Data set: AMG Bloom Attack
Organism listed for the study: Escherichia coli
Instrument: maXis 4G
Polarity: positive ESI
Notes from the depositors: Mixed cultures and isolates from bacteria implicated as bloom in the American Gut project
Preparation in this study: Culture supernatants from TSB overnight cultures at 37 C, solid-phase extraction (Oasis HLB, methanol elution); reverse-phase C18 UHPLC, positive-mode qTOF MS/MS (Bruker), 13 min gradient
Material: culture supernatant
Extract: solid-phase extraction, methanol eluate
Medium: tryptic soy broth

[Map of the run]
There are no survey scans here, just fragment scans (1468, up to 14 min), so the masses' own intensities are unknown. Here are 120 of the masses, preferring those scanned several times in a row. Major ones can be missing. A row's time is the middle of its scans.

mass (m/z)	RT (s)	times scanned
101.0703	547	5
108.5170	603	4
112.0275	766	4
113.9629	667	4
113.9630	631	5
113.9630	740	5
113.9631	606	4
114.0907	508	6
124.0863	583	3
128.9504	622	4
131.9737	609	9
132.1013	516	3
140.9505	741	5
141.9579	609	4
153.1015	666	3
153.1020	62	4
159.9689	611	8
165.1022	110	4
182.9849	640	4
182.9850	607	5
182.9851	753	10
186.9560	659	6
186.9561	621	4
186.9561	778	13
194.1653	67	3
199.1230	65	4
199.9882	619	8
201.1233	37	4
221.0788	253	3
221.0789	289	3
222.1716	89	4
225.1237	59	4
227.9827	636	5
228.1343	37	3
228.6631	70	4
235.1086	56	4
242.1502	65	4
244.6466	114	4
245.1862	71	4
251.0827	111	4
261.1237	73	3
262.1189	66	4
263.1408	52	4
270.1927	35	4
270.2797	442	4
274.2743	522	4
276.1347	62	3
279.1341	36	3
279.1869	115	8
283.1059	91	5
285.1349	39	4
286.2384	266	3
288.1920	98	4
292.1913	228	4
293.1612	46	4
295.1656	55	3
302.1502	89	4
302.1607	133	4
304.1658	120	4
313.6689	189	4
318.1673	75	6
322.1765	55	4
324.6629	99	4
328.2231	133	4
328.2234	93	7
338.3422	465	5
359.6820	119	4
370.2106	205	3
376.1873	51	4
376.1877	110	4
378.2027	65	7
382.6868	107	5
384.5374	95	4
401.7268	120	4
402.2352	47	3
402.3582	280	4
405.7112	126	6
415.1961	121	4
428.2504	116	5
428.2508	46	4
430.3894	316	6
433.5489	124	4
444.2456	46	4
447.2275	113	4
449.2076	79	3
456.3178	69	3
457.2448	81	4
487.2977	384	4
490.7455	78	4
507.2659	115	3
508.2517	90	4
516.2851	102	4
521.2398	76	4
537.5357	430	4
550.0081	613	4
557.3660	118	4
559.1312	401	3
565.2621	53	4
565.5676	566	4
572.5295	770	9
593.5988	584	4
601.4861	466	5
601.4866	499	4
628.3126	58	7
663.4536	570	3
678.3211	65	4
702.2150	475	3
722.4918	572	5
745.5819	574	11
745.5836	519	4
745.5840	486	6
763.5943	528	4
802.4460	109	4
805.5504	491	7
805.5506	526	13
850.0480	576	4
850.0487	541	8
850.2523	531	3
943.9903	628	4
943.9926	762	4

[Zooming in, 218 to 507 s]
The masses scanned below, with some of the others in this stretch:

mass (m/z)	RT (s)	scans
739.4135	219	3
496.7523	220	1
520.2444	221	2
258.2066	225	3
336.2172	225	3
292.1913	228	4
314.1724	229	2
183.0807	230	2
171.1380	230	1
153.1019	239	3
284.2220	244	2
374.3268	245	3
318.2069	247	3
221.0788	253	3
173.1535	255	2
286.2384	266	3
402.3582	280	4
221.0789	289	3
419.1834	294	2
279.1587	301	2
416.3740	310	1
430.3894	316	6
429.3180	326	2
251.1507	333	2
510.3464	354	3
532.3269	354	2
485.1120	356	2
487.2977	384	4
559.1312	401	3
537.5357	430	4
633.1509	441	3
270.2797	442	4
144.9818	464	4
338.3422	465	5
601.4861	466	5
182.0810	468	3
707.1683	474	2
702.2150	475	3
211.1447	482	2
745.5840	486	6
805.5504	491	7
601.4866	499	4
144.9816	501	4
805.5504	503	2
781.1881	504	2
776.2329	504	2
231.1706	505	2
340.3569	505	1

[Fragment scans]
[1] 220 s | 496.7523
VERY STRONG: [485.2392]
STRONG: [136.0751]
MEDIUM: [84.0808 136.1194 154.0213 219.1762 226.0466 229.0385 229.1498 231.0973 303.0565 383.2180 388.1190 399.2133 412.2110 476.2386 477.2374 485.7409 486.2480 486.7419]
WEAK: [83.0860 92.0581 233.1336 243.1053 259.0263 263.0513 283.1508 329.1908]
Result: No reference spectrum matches. No formula scored well. Small ions: 84.0808 C5H10N+, 83.0860 C6H11+.

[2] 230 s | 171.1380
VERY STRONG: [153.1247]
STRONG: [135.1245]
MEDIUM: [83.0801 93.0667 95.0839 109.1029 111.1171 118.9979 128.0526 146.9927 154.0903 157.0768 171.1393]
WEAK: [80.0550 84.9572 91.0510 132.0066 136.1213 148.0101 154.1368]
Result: Composition C10H19O2+; not identified further. Some main peaks are unassigned, so the spectrum may be mixed.

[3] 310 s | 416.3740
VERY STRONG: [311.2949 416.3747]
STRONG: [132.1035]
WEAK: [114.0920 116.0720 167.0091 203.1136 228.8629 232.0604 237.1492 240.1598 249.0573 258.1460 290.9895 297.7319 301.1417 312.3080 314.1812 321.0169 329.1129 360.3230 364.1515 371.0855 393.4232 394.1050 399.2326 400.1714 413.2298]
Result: Best ion formula, uncertain: C24H50NO4+. (p = 0.82).
Fragment ions: m/z 114.0920 C6H12NO+ | m/z 311.2949 C20H39O2+ | m/z 416.3747 C24H50NO4+ (precursor)

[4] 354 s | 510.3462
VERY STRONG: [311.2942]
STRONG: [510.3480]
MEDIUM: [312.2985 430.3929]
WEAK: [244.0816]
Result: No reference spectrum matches. Tentative formulas, best first: C25H52NO7S+, score 0.20.

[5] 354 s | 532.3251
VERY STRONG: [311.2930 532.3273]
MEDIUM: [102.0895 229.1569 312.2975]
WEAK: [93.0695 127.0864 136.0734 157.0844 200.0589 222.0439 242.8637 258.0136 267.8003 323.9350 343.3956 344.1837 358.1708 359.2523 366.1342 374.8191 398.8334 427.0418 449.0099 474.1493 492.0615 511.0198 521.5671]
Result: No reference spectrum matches. No formula scored well. Small ions: 127.0864 C6H11N2O+, 93.0695 C7H9+.

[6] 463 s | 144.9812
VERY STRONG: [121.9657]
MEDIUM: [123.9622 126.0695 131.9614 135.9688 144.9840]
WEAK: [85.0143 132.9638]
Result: Likely inorganic or metal-containing ion. (p = 0.80)

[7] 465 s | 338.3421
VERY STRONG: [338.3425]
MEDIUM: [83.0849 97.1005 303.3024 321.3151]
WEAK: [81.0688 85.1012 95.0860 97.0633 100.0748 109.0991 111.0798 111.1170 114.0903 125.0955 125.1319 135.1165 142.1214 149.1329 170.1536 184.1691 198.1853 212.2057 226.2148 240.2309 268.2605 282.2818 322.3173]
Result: Tentatively the lipid FA 22:1 amide (C22H43NO, [M+H]+). (p = 0.50).
Fragment ions: m/z 81.0688 C6H9+ | m/z 83.0849 C6H11+ | m/z 85.1012 C6H13+ | m/z 95.0860 C7H11+ | m/z 97.1005 C7H13+ | m/z 100.0748 C5H10NO+ | m/z 111.0798 C7H11O+ | m/z 111.1170 C8H15+ | m/z 114.0903 C6H12NO+ | m/z 125.0955 C8H13O+ | m/z 125.1319 C9H17+ | m/z 135.1165 C10H15+ | m/z 142.1214 C8H16NO+ | m/z 149.1329 C11H17+ | m/z 170.1536 C10H20NO+ | m/z 184.1691 C11H22NO+ | m/z 198.1853 C12H24NO+ | m/z 240.2309 C15H30NO+ (C7H14 lost) | m/z 321.3151 C22H41O+ (NH3 lost) | m/z 338.3425 C22H44NO+ (precursor)

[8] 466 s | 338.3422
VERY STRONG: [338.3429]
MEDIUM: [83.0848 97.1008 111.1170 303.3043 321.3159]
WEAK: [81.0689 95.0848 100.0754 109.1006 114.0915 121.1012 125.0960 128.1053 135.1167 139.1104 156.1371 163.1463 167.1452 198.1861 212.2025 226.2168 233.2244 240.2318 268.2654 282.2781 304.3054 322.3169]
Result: Tentatively the lipid FA 22:1 amide (C22H43NO, [M+H]+). (p = 0.50).
Fragment ions: m/z 81.0689 C6H9+ | m/z 83.0848 C6H11+ | m/z 95.0848 C7H11+ | m/z 97.1008 C7H13+ | m/z 100.0754 C5H10NO+ | m/z 109.1006 C8H13+ | m/z 111.1170 C8H15+ | m/z 114.0915 C6H12NO+ | m/z 121.1012 C9H13+ | m/z 125.0960 C8H13O+ | m/z 135.1167 C10H15+ | m/z 156.1371 C9H18NO+ | m/z 226.2168 C14H28NO+ | m/z 240.2318 C15H30NO+ (C7H14 lost) | m/z 282.2781 C18H36NO+ (C4H8 lost) | m/z 303.3043 C22H39+ (H2O + NH3 lost) | m/z 321.3159 C22H41O+ (NH3 lost) | m/z 338.3429 C22H44NO+ (precursor)

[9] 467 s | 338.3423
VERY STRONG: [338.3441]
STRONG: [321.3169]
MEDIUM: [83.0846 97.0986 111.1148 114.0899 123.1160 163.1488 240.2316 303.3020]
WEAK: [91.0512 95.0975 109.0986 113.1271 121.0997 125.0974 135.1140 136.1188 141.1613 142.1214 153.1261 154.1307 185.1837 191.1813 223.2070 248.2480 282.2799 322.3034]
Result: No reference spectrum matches. No formula scored well. Mass differences fit C4H8 to 282.2799. Small ions: 123.1160 C9H15+.

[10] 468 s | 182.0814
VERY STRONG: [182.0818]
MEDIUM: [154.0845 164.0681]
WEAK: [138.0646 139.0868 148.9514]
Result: Best ion formula, uncertain: C9H12NO3+.

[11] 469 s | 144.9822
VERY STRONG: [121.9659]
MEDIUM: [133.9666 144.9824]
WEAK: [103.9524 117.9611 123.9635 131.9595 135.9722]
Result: Best ion formula, uncertain: C2H7ClO3P+. A better scan would help confirm this. Some main peaks are unassigned, so the spectrum may be mixed.

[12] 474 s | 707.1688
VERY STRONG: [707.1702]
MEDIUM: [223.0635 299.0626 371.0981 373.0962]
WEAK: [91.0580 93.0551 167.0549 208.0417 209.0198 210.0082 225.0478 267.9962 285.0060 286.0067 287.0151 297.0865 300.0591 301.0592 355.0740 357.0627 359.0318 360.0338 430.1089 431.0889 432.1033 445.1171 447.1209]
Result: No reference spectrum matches. No formula scored well. Small ions: 93.0551 C3H9O3+.

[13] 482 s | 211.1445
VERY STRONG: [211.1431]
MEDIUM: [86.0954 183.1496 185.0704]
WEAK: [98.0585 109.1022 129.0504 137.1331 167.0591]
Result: Best ion formula, uncertain: C11H19N2O2+. (p = 0.87). Class: Carboxylic acids and derivatives.
Candidates for C11H18N2O2 [M+H]+, with the chance of each: 0.14 CCCCC1NC(=O)C2CCCN2C1=O | 0.08 Cyclo(proline-leucine), CC(C)CC1NC(=O)C2CCCN2C1=O | 0.78 something else
Fragment ions: m/z 86.0954 C5H12N+ | m/z 137.1331 C10H17+ (CH2N2O2 lost) | m/z 183.1496 C10H19N2O+ (CO lost) | m/z 211.1431 C11H19N2O2+ (precursor)

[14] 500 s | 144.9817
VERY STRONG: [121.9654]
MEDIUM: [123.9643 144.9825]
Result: Likely inorganic or metal-containing ion. (p = 0.80)

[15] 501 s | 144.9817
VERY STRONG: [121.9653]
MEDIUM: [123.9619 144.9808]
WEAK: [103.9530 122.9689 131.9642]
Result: Likely inorganic or metal-containing ion. (p = 0.80)

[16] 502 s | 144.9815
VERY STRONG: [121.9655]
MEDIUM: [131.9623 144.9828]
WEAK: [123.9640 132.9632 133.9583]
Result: Likely inorganic or metal-containing ion. (p = 0.80)

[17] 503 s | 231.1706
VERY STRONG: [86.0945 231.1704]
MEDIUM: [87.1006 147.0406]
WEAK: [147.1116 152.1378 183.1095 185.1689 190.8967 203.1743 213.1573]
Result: C11H23N2O3+; most likely C11H22N2O3 as [M+H]+. No structure assigned. Some main peaks are unassigned, so the spectrum may be mixed.

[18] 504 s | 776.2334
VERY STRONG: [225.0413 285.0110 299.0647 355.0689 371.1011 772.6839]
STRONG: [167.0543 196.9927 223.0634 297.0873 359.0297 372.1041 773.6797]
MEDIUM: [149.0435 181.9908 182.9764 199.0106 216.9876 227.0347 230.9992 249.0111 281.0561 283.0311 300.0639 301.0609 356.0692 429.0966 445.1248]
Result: Likely siloxane background ion. A better scan would help confirm this. (p = 0.93)

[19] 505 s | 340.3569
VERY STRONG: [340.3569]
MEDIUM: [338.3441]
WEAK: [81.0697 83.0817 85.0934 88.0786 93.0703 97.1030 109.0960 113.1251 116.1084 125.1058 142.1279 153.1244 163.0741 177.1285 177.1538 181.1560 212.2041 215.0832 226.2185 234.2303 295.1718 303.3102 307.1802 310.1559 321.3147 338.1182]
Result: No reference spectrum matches. No formula scored well. Small ions: 93.0703 C7H9+, 81.0697 C6H9+.

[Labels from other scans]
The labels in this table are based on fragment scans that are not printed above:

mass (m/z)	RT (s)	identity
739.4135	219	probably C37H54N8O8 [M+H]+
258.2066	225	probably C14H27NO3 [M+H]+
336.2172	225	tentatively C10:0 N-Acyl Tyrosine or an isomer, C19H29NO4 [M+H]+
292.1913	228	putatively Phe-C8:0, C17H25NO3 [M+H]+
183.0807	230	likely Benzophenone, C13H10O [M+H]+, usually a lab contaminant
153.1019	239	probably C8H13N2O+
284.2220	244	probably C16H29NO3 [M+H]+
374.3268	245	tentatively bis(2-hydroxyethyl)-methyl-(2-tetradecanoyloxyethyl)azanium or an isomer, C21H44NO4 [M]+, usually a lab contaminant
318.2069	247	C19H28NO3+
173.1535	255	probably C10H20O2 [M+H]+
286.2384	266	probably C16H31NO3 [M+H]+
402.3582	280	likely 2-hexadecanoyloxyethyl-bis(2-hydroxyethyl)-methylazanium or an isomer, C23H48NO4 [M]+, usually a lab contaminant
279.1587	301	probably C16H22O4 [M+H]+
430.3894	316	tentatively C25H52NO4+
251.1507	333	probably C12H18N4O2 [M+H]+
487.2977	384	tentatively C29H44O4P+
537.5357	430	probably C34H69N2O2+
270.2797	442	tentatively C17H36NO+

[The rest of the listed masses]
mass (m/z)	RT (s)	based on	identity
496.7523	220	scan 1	unassigned
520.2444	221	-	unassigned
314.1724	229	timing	probably [M+Na]+ of the molecule that gives 292.1913 (putatively Phe-C8:0)
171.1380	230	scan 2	probably C10H19O2+ (the spectrum may be mixed)
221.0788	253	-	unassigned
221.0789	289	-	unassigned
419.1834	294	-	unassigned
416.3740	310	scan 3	tentatively C24H50NO4+
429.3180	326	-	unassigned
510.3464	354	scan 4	unassigned
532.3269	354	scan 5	unassigned
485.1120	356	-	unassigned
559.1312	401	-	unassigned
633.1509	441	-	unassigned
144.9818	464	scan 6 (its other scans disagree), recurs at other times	probably an inorganic or metal-containing ion (perhaps background, or a peak's tail)
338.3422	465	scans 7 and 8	tentatively FA 22:1 amide, C22H43NO [M+H]+, usually a lab contaminant
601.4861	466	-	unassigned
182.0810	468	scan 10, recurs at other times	tentatively C9H12NO3+ (perhaps background, or a peak's tail)
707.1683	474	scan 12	unassigned
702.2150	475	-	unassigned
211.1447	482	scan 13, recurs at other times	tentatively C11H19N2O2+ (perhaps background, or a peak's tail)
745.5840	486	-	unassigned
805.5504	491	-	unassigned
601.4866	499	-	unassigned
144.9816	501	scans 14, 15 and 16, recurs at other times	probably an inorganic or metal-containing ion (perhaps background, or a peak's tail)
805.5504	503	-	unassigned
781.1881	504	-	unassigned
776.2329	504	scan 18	probably a siloxane background ion
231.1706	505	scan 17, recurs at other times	probably C11H22N2O3 [M+H]+ (the spectrum may be mixed) (perhaps background, or a peak's tail)
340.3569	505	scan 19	unassigned

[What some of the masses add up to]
- At 228 s, 2 masses probably come from one molecule, putatively Phe-C8:0 (C17H25NO3): 292.1913 [M+H]+ and 314.1724 [M+Na]+.